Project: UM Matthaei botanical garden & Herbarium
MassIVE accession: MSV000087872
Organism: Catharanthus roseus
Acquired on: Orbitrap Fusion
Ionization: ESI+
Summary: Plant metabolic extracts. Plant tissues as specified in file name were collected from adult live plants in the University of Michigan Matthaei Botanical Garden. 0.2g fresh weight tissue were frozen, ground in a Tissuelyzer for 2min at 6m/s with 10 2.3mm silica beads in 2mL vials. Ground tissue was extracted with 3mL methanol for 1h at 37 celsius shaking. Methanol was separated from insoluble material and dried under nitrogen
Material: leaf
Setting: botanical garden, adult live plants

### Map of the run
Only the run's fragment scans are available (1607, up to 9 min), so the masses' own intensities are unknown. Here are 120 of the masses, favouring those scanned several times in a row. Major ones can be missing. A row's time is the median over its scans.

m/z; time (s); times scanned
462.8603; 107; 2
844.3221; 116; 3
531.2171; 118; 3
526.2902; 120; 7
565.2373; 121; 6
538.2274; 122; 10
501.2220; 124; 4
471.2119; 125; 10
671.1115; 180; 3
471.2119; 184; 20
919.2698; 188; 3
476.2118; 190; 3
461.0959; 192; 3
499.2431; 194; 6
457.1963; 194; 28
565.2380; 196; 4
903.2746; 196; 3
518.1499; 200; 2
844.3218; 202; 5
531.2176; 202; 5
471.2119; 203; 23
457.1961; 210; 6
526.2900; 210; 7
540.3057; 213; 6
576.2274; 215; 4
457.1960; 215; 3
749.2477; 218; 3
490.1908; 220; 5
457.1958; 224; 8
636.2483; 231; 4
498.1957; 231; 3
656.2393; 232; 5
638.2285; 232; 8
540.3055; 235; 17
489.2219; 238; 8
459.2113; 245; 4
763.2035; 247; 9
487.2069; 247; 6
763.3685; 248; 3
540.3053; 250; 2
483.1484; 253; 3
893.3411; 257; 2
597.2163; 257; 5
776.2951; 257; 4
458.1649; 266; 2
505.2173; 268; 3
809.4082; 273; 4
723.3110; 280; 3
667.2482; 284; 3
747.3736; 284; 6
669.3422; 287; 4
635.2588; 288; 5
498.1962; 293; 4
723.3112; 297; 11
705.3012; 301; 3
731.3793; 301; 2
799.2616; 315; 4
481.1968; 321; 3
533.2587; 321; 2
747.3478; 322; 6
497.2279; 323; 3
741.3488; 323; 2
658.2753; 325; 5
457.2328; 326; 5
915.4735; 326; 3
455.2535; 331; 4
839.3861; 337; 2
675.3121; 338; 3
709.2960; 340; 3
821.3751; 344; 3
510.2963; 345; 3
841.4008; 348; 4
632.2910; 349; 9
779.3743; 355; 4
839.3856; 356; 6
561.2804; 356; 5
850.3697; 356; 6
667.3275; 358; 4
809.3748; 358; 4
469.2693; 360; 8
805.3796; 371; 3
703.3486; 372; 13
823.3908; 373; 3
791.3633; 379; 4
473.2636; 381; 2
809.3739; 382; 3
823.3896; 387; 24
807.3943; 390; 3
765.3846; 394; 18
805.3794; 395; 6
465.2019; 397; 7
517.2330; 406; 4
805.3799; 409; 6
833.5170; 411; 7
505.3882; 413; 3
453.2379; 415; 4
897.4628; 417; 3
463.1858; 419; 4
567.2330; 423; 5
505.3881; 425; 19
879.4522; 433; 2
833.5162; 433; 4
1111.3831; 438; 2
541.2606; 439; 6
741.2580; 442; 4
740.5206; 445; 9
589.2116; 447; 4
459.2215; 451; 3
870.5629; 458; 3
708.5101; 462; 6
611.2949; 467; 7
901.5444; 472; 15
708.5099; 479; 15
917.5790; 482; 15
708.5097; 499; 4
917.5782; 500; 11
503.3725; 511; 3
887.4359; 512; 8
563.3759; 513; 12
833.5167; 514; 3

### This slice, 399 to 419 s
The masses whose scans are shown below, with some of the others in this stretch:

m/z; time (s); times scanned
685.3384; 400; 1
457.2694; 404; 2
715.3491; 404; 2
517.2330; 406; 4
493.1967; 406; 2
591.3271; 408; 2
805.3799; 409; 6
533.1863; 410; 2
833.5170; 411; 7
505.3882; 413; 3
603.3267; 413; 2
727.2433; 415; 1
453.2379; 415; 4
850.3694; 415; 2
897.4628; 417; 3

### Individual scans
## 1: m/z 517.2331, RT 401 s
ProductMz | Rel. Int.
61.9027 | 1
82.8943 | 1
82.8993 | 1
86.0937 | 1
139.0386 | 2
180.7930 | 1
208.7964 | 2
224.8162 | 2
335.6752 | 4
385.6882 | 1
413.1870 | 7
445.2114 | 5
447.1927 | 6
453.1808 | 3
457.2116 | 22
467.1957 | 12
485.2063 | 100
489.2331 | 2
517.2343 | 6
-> Tentative composition C30H33N2O6+. (p = 0.68).
Annotated peaks: 517.2343 = C30H33N2O6+ precursor | 485.2063 = C29H29N2O5+ (CH4O lost) | 467.1957 = C29H27N2O4+ | 457.2116 = C28H29N2O4+ (C2H4O2 lost) | 447.1927 = C26H27N2O5+ (C4H6O lost) | 445.2114 = C27H29N2O4+ (C3H4O2 lost) | 413.1870 = C26H25N2O3+

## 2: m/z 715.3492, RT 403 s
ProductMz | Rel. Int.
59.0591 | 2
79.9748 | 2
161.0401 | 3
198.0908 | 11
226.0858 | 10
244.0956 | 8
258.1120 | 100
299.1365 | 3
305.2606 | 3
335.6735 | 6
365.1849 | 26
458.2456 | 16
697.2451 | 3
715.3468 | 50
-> C43H47N4O6+; most likely C43H46N4O6 as [M+H]+. No structure assigned. (p = 0.73).
Annotated peaks: 715.3468 = C43H47N4O6+ precursor | 365.1849 = C22H25N2O3+ | 258.1120 = C15H16NO3+ | 226.0858 = C14H12NO2+ | 198.0908 = C13H12NO+

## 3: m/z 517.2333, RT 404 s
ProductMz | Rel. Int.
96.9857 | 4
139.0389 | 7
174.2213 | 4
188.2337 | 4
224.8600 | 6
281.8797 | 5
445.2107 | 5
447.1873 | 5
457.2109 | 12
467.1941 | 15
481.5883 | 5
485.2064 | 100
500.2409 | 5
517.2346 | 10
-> Neutral losses: CH4O to 485.2064, C2H4O2 to 457.2109.

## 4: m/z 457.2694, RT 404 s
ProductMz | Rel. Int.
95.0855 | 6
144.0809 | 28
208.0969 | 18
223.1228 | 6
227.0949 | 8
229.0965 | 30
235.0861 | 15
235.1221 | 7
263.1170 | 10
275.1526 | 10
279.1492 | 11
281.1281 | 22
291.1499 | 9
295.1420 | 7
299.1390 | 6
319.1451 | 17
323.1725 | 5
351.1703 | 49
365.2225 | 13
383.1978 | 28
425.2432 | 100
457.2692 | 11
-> C26H37N2O5+; most likely C26H36N2O5 as [M+H]+. No structure assigned. (p = 0.85).
Annotated peaks: 457.2692 = C26H37N2O5+ precursor | 425.2432 = C25H33N2O4+ (CH4O lost) | 383.1978 = C22H27N2O4+ (C4H10O lost) | 365.2225 = C23H29N2O2+ (C3H8O3 lost) | 299.1390 = C17H19N2O3+ | 281.1281 = C17H17N2O2+ | 279.1492 = C18H19N2O+ | 235.1221 = C16H15N2+ | 235.0861 = C15H11N2O+ | 229.0965 = C13H13N2O2+ | 223.1228 = C15H15N2+ | 208.0969 = C11H14NO3+ | 144.0809 = C10H10N+ | 95.0855 = C7H11+

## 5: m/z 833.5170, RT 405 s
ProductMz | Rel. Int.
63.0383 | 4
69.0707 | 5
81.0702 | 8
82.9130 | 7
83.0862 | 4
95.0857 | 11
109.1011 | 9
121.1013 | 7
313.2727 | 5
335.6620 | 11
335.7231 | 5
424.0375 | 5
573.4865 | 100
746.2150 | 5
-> Tentative composition C43H78O13P+. (p = 0.58).
Annotated peaks: 573.4865 = C37H65O4+ | 313.2727 = C19H37O3+ | 121.1013 = C9H13+ | 109.1011 = C8H13+ | 95.0857 = C7H11+ | 81.0702 = C6H9+ | 69.0707 = C5H9+

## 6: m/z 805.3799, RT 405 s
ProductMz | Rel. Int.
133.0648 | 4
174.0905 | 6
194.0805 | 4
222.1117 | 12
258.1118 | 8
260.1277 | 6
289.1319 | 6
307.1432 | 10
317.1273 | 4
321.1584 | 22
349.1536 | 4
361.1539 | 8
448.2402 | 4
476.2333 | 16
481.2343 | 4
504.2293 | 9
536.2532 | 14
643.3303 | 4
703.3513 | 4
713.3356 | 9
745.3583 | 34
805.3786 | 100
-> C46H53N4O9+; most likely C46H52N4O9 as [M+H]+. No structure assigned. A better scan would help confirm this. (p = 0.70).
Annotated peaks: 805.3786 = C46H53N4O9+ precursor | 745.3583 = C44H49N4O7+ (C2H4O2 lost) | 713.3356 = C43H45N4O6+ (C3H8O3 lost) | 703.3513 = C42H47N4O6+ | 643.3303 = C40H43N4O4+ | 536.2532 = C33H34N3O4+ | 504.2293 = C32H30N3O3+ | 481.2343 = C27H33N2O6+ | 476.2333 = C31H30N3O2+ | 361.1539 = C22H21N2O3+ | 349.1536 = C21H21N2O3+ | 321.1584 = C20H21N2O2+ | 317.1273 = C20H17N2O2+ | 307.1432 = C19H19N2O2+ | 289.1319 = C16H19NO4+• | 260.1277 = C15H18NO3+ | 258.1118 = C15H16NO3+ | 194.0805 = C10H12NO3+ | 174.0905 = C9H10N4+• | 133.0648 = C9H9O+

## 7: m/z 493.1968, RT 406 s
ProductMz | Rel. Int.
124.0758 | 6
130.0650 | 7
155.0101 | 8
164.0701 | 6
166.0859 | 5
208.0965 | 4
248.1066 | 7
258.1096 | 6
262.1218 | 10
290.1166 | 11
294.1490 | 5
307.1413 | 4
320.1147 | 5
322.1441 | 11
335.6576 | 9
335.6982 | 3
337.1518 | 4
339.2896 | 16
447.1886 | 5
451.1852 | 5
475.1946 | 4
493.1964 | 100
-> Neutral losses: C2H2O to 451.1852, C8H13NO5 to 290.1166. Fragments with one fitting formula: 130.0650 C9H8N+, 124.0758 C7H10NO+. Often a marker: 130.0650 (indole methylene); isomers are possible.

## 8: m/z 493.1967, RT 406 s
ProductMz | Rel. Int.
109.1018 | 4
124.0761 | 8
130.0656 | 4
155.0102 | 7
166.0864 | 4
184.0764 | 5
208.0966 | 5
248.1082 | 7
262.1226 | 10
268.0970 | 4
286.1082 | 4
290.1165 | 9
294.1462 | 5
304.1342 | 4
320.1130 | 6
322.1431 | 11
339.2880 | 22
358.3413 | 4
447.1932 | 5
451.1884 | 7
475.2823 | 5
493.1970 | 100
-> Tentative composition C27H29N2O7+. (p = 0.58).
Annotated peaks: 493.1970 = C27H29N2O7+ precursor | 451.1884 = C25H27N2O6+ (C2H2O lost) | 447.1932 = C26H27N2O5+ (CH2O2 lost) | 322.1431 = C20H20NO3+ | 320.1130 = C16H18NO6+ | 304.1342 = C20H18NO2+ | 294.1462 = C16H22O5+• | 290.1165 = C19H16NO2+ | 286.1082 = C16H16NO4+ | 268.0970 = C16H14NO3+ | 262.1226 = C18H16NO+ | 248.1082 = C17H14NO+ | 208.0966 = C11H14NO3+ | 184.0764 = C12H10NO+ | 166.0864 = C9H12NO2+ | 130.0656 = C9H8N+ | 124.0761 = C7H10NO+ | 109.1018 = C8H13+

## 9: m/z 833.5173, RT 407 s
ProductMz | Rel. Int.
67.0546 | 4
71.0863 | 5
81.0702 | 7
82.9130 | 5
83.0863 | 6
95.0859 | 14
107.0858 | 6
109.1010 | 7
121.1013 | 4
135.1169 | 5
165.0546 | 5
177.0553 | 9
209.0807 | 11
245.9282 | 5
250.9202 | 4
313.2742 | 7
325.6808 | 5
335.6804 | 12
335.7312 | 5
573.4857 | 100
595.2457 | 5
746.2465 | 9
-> Tentative composition C43H78O13P+. (p = 0.58).
Annotated peaks: 573.4857 = C37H65O4+ | 313.2742 = C19H37O3+ | 209.0807 = C11H13O4+ | 177.0553 = C10H9O3+ | 165.0546 = C9H9O3+ | 135.1169 = C10H15+ | 121.1013 = C9H13+ | 109.1010 = C8H13+ | 107.0858 = C8H11+ | 95.0859 = C7H11+ | 83.0863 = C6H11+ | 81.0702 = C6H9+ | 71.0863 = C5H11+ | 67.0546 = C5H7+

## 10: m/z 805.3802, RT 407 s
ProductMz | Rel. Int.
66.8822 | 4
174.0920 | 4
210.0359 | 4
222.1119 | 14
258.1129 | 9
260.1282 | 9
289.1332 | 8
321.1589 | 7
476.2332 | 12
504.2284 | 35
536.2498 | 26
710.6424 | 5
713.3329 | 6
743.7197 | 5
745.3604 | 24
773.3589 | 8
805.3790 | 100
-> C46H53N4O9+; most likely C46H52N4O9 as [M+H]+. No structure assigned. (p = 0.73).
Annotated peaks: 805.3790 = C46H53N4O9+ precursor | 773.3589 = C45H49N4O8+ (CH4O lost) | 745.3604 = C44H49N4O7+ (C2H4O2 lost) | 713.3329 = C43H45N4O6+ (C3H8O3 lost) | 504.2284 = C32H30N3O3+ | 476.2332 = C31H30N3O2+ | 321.1589 = C20H21N2O2+ | 289.1332 = C19H17N2O+ | 260.1282 = C15H18NO3+ | 258.1129 = C15H16NO3+ | 222.1119 = C12H16NO3+ | 210.0359 = C4H8N3O7+ | 174.0920 = C11H12NO+

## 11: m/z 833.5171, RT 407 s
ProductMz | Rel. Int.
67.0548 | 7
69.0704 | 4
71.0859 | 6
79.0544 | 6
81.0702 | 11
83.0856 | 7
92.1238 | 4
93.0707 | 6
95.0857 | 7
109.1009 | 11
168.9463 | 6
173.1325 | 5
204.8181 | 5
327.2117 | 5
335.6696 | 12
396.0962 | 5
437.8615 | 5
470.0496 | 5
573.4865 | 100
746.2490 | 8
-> Tentative composition C43H78O13P+. (p = 0.58).
Annotated peaks: 573.4865 = C37H65O4+ | 327.2117 = C25H27+ | 173.1325 = C13H17+ | 109.1009 = C8H13+ | 95.0857 = C7H11+ | 93.0707 = C7H9+ | 83.0856 = C6H11+ | 81.0702 = C6H9+ | 79.0544 = C6H7+ | 71.0859 = C5H11+ | 69.0704 = C5H9+ | 67.0548 = C5H7+

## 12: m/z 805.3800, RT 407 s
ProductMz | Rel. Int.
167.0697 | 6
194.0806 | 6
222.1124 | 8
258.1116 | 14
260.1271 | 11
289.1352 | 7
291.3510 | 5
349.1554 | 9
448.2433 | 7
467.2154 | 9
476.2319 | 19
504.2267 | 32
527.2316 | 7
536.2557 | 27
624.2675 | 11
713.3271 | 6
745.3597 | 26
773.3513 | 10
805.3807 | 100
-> C46H53N4O9+; most likely C46H52N4O9 as [M+H]+. No structure assigned. (p = 0.72).
Annotated peaks: 805.3807 = C46H53N4O9+ precursor | 773.3513 = C45H49N4O8+ (CH4O lost) | 745.3597 = C44H49N4O7+ (C2H4O2 lost) | 536.2557 = C33H34N3O4+ | 476.2319 = C31H30N3O2+ | 448.2433 = C23H34N3O6+ | 349.1554 = C21H21N2O3+ | 222.1124 = C12H16NO3+ | 194.0806 = C10H12NO3+ | 167.0697 = C9H11O3+

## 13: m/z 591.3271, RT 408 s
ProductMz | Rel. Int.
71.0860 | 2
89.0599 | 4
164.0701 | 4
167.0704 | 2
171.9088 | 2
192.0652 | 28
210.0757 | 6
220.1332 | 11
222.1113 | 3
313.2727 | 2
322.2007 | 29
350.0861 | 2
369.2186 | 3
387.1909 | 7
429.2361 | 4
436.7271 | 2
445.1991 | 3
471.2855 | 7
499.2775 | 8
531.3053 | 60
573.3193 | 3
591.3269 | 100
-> Formula candidates: C31H47N2O9+ 0.43. Neutral losses: C2H4O2 to 531.3053. Fragments with one fitting formula: 89.0599 C4H9O2+.

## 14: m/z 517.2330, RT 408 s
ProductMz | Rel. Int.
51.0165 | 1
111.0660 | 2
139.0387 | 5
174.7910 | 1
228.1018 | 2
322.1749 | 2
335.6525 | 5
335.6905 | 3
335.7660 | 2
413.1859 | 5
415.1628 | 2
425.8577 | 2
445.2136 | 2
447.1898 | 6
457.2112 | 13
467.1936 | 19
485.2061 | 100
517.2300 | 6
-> Tentative composition C30H33N2O6+. (p = 0.68).
Annotated peaks: 517.2300 = C30H33N2O6+ precursor | 485.2061 = C29H29N2O5+ (CH4O lost) | 457.2112 = C28H29N2O4+ (C2H4O2 lost) | 447.1898 = C26H27N2O5+ (C4H6O lost) | 413.1859 = C26H25N2O3+ | 139.0387 = C7H7O3+

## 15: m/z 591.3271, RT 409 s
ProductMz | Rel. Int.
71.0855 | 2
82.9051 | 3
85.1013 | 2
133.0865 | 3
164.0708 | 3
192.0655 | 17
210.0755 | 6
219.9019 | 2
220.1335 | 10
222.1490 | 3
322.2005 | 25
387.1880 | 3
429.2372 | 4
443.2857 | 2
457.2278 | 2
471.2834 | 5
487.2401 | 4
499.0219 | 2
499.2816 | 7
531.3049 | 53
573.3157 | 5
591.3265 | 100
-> Neutral losses: H2O to 573.3157, C2H4O2 to 531.3049. Fragments with one fitting formula: 133.0865 C6H13O3+.

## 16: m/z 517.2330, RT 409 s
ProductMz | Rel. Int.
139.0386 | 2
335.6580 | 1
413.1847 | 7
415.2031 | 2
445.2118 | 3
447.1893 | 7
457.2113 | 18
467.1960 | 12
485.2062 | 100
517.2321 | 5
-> Tentative composition C30H33N2O6+. (p = 0.68).
Annotated peaks: 517.2321 = C30H33N2O6+ precursor | 485.2062 = C29H29N2O5+ (CH4O lost) | 467.1960 = C29H27N2O4+ | 457.2113 = C28H29N2O4+ (C2H4O2 lost) | 413.1847 = C26H25N2O3+

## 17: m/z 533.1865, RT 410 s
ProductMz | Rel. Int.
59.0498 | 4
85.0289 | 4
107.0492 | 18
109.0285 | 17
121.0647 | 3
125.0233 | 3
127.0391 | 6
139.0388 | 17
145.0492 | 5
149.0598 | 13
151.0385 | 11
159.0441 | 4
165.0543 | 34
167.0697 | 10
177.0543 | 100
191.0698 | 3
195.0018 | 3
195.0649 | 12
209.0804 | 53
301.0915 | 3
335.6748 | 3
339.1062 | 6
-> Composition C23H33O14+; not identified further. (p = 0.97).
Annotated peaks: 339.1062 = C16H19O8+ | 209.0804 = C11H13O4+ | 195.0649 = C10H11O4+ | 177.0543 = C10H9O3+ | 167.0697 = C9H11O3+ | 165.0543 = C9H9O3+ | 151.0385 = C8H7O3+ | 149.0598 = C9H9O2+ | 145.0492 = C6H9O4+ | 139.0388 = C7H7O3+ | 127.0391 = C6H7O3+ | 109.0285 = C6H5O2+ | 107.0492 = C7H7O+

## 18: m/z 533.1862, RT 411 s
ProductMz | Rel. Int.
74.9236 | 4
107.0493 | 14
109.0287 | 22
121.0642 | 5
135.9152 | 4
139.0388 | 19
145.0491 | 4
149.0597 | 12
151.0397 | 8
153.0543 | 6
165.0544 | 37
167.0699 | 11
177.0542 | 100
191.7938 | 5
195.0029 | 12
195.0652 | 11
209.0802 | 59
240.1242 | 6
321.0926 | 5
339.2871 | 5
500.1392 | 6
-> Composition C23H33O14+; not identified further. (p = 0.97).
Annotated peaks: 209.0802 = C11H13O4+ | 195.0652 = C10H11O4+ | 177.0542 = C10H9O3+ | 167.0699 = C9H11O3+ | 165.0544 = C9H9O3+ | 153.0543 = C8H9O3+ | 151.0397 = C8H7O3+ | 149.0597 = C9H9O2+ | 145.0491 = C6H9O4+ | 139.0388 = C7H7O3+ | 121.0642 = C8H9O+ | 109.0287 = C6H5O2+ | 107.0493 = C7H7O+

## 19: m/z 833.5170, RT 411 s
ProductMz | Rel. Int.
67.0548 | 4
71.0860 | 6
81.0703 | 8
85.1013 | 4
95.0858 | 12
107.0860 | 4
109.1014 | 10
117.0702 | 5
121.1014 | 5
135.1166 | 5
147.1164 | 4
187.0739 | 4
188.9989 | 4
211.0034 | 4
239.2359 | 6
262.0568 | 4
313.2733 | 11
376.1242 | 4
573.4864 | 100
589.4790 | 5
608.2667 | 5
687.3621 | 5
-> Tentative composition C43H78O13P+. (p = 0.58).
Annotated peaks: 573.4864 = C37H65O4+ | 313.2733 = C19H37O3+ | 239.2359 = C16H31O+ | 147.1164 = C11H15+ | 135.1166 = C10H15+ | 121.1014 = C9H13+ | 117.0702 = C9H9+ | 109.1014 = C8H13+ | 107.0860 = C8H11+ | 95.0858 = C7H11+ | 81.0703 = C6H9+ | 71.0860 = C5H11+ | 67.0548 = C5H7+

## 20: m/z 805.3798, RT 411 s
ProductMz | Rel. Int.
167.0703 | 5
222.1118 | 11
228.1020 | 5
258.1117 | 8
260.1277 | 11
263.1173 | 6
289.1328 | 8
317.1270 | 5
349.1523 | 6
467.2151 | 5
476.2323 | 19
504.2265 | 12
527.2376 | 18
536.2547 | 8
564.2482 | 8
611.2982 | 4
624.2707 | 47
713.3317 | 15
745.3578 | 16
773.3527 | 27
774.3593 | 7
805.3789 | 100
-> Tentative composition C46H53N4O9+. A better scan would help confirm this. (p = 0.73).
Annotated peaks: 805.3789 = C46H53N4O9+ precursor | 774.3593 = C45H50N4O8+• | 773.3527 = C45H49N4O8+ (CH4O lost) | 745.3578 = C44H49N4O7+ (C2H4O2 lost) | 624.2707 = C36H38N3O7+ | 564.2482 = C34H34N3O5+ | 536.2547 = C33H34N3O4+ | 527.2376 = C28H35N2O8+ | 476.2323 = C31H30N3O2+ | 467.2151 = C21H31N4O8+ | 289.1328 = C19H17N2O+ | 263.1173 = C17H15N2O+ | 260.1277 = C15H18NO3+ | 258.1117 = C15H16NO3+ | 228.1020 = C14H14NO2+ | 222.1118 = C12H16NO3+ | 167.0703 = C9H11O3+

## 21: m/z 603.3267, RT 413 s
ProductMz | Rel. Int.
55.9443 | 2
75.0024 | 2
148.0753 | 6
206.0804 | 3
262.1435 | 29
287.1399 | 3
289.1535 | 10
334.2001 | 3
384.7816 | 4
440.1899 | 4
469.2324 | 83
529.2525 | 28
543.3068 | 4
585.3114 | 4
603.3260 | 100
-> Formula candidates: C32H47N2O9+ 0.13.

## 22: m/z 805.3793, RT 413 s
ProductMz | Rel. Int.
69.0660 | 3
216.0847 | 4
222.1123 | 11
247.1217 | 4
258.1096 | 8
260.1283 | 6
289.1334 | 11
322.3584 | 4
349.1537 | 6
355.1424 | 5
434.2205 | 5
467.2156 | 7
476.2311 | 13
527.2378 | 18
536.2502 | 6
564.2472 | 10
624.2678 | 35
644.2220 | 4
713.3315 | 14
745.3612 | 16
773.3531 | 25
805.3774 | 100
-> Tentative composition C46H53N4O9+. A better scan would help confirm this. (p = 0.72).
Annotated peaks: 805.3774 = C46H53N4O9+ precursor | 773.3531 = C45H49N4O8+ (CH4O lost) | 745.3612 = C44H49N4O7+ (C2H4O2 lost) | 527.2378 = C28H35N2O8+ | 476.2311 = C28H32N2O5+• | 434.2205 = C26H30N2O4+• | 355.1424 = C20H21NO5+• | 349.1537 = C21H21N2O3+ | 289.1334 = C19H17N2O+ | 260.1283 = C15H18NO3+ | 258.1096 = C10H16N3O5+ | 247.1217 = C14H17NO3+• | 222.1123 = C12H16NO3+ | 216.0847 = C7H12N4O4+•

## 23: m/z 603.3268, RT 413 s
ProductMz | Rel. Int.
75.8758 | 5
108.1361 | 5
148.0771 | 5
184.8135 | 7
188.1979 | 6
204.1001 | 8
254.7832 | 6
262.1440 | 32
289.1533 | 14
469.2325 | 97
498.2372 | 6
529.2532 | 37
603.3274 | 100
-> Formula candidates: C32H47N2O9+ 0.10.

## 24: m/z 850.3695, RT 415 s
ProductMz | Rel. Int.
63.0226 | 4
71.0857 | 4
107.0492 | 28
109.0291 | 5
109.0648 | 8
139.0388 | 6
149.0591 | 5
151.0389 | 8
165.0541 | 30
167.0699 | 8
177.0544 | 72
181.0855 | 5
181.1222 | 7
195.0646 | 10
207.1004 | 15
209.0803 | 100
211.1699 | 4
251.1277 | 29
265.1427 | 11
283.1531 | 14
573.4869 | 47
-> Fragments with one fitting formula: 109.0291 C6H5O2+, 107.0492 C7H7O+.

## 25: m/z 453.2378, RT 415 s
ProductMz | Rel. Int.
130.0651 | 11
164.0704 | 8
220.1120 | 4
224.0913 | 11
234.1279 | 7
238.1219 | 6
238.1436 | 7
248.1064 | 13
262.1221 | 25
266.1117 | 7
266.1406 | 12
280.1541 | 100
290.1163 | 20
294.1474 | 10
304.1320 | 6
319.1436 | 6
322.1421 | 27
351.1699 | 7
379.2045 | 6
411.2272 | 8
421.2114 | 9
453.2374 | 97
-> C26H33N2O5+; most likely C26H32N2O5 as [M+H]+. No structure assigned. (p = 0.95).
Annotated peaks: 453.2374 = C26H33N2O5+ precursor | 421.2114 = C25H29N2O4+ (CH4O lost) | 411.2272 = C24H31N2O4+ (C2H2O lost) | 351.1699 = C21H23N2O3+ | 319.1436 = C20H19N2O2+ | 304.1320 = C20H18NO2+ | 294.1474 = C16H22O5+• | 290.1163 = C16H18O5+• | 280.1541 = C15H22NO4+ | 266.1406 = C17H18N2O+• | 262.1221 = C18H16NO+ | 248.1064 = C17H14NO+ | 238.1436 = C13H20NO3+ | 238.1219 = C16H16NO+ | 234.1279 = C17H16N+ | 224.0913 = C11H14NO4+ | 164.0704 = C9H10NO2+ | 130.0651 = C9H8N+

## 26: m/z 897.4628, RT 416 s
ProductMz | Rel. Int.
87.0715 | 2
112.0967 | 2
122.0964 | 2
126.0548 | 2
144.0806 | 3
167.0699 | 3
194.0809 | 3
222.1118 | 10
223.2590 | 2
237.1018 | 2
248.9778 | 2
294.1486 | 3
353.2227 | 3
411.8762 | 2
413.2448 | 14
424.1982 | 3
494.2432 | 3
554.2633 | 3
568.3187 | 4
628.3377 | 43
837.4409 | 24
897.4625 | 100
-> Tentative composition C49H62N8NaO7+. (p = 0.51).
Annotated peaks: 897.4625 = C49H62N8NaO7+ precursor | 837.4409 = C47H58N8NaO5+ (C2H4O2 lost) | 237.1018 = C15H13N2O+ | 222.1118 = C12H16NO3+ | 194.0809 = C10H12NO3+ | 167.0699 = C9H11O3+ | 144.0806 = C10H10N+ | 126.0548 = C6H8NO2+ | 122.0964 = C8H12N+

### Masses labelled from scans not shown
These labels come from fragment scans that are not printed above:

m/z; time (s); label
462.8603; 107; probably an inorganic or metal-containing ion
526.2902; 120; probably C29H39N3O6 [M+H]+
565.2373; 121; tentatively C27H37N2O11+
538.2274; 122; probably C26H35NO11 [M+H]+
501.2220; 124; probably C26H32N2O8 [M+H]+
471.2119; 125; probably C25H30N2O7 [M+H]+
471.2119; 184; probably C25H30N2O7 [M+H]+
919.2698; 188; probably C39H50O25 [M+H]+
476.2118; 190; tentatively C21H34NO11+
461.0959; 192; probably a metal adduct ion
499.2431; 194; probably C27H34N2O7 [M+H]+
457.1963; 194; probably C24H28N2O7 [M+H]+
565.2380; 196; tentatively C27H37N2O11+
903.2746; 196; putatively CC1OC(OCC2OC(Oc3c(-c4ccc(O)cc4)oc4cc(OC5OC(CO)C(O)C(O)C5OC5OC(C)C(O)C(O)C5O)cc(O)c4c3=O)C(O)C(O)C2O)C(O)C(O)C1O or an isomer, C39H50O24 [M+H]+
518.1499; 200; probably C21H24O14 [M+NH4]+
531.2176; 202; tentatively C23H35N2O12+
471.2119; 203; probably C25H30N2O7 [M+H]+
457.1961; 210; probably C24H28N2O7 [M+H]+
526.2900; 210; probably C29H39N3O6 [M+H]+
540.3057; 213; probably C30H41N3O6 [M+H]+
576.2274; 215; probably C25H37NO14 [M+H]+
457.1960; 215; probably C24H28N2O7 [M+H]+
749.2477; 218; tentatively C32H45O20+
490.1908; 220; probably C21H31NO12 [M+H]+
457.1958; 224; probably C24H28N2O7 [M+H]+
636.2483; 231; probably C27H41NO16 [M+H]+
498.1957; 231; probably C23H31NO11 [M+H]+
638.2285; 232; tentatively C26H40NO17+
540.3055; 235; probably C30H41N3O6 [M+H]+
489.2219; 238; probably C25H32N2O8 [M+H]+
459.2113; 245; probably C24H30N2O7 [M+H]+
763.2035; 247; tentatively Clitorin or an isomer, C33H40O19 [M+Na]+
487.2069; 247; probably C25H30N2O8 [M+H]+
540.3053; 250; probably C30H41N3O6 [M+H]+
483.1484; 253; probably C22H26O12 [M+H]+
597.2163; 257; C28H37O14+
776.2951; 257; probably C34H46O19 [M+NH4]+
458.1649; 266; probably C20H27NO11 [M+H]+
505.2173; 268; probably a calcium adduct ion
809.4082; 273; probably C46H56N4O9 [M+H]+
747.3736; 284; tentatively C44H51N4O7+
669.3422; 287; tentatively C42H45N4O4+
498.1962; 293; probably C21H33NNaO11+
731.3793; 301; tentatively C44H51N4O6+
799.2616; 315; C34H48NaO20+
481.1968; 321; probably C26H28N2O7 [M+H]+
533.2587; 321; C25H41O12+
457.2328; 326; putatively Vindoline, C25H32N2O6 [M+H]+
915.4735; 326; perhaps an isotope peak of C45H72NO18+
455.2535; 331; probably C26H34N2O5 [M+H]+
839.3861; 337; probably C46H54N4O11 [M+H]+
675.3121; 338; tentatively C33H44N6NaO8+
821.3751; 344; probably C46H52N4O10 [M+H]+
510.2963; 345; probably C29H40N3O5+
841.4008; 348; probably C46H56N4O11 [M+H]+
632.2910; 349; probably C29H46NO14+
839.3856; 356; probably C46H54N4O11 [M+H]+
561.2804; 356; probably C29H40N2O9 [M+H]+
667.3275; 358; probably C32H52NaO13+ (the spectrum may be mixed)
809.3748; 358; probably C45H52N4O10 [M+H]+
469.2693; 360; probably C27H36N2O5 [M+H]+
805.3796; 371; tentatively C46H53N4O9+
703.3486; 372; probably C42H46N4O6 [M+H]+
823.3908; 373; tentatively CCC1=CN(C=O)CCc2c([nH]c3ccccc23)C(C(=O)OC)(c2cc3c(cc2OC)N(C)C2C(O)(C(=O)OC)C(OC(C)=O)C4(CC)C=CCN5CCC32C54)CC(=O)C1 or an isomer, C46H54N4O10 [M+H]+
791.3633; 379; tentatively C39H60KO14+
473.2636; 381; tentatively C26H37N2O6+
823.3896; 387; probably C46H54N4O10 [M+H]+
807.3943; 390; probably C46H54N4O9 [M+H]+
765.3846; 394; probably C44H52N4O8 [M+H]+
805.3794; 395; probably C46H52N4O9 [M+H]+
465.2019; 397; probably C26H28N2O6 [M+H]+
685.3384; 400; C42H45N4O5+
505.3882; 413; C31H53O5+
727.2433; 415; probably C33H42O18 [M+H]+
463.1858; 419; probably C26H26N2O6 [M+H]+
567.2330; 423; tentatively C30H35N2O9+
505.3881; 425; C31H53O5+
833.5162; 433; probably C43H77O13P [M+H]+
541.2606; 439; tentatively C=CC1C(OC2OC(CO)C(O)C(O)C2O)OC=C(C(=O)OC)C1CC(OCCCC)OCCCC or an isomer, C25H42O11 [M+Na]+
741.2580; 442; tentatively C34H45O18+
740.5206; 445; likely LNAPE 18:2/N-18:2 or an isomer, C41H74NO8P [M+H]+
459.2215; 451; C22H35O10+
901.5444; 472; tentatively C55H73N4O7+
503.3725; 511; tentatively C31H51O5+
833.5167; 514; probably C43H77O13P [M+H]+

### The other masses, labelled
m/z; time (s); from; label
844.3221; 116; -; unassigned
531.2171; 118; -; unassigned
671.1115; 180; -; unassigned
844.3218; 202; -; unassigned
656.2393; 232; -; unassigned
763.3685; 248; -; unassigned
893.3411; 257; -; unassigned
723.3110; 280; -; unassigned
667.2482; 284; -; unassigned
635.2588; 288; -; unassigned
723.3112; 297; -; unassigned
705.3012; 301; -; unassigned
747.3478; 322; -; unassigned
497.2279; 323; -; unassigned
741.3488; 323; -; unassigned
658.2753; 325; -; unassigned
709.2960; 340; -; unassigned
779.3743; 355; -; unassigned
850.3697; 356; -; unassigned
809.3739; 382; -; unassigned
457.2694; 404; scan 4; probably C26H36N2O5 [M+H]+
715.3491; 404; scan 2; probably C43H46N4O6 [M+H]+
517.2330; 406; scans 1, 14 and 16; tentatively C30H33N2O6+
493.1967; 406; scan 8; tentatively C27H29N2O7+
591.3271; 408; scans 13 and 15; unassigned
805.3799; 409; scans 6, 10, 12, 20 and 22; probably C46H52N4O9 [M+H]+
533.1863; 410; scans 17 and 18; C23H33O14+
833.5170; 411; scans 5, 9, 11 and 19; tentatively C43H78O13P+
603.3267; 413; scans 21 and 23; unassigned
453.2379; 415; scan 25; probably C26H32N2O5 [M+H]+
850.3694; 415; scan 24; unassigned
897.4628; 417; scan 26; tentatively C49H62N8NaO7+
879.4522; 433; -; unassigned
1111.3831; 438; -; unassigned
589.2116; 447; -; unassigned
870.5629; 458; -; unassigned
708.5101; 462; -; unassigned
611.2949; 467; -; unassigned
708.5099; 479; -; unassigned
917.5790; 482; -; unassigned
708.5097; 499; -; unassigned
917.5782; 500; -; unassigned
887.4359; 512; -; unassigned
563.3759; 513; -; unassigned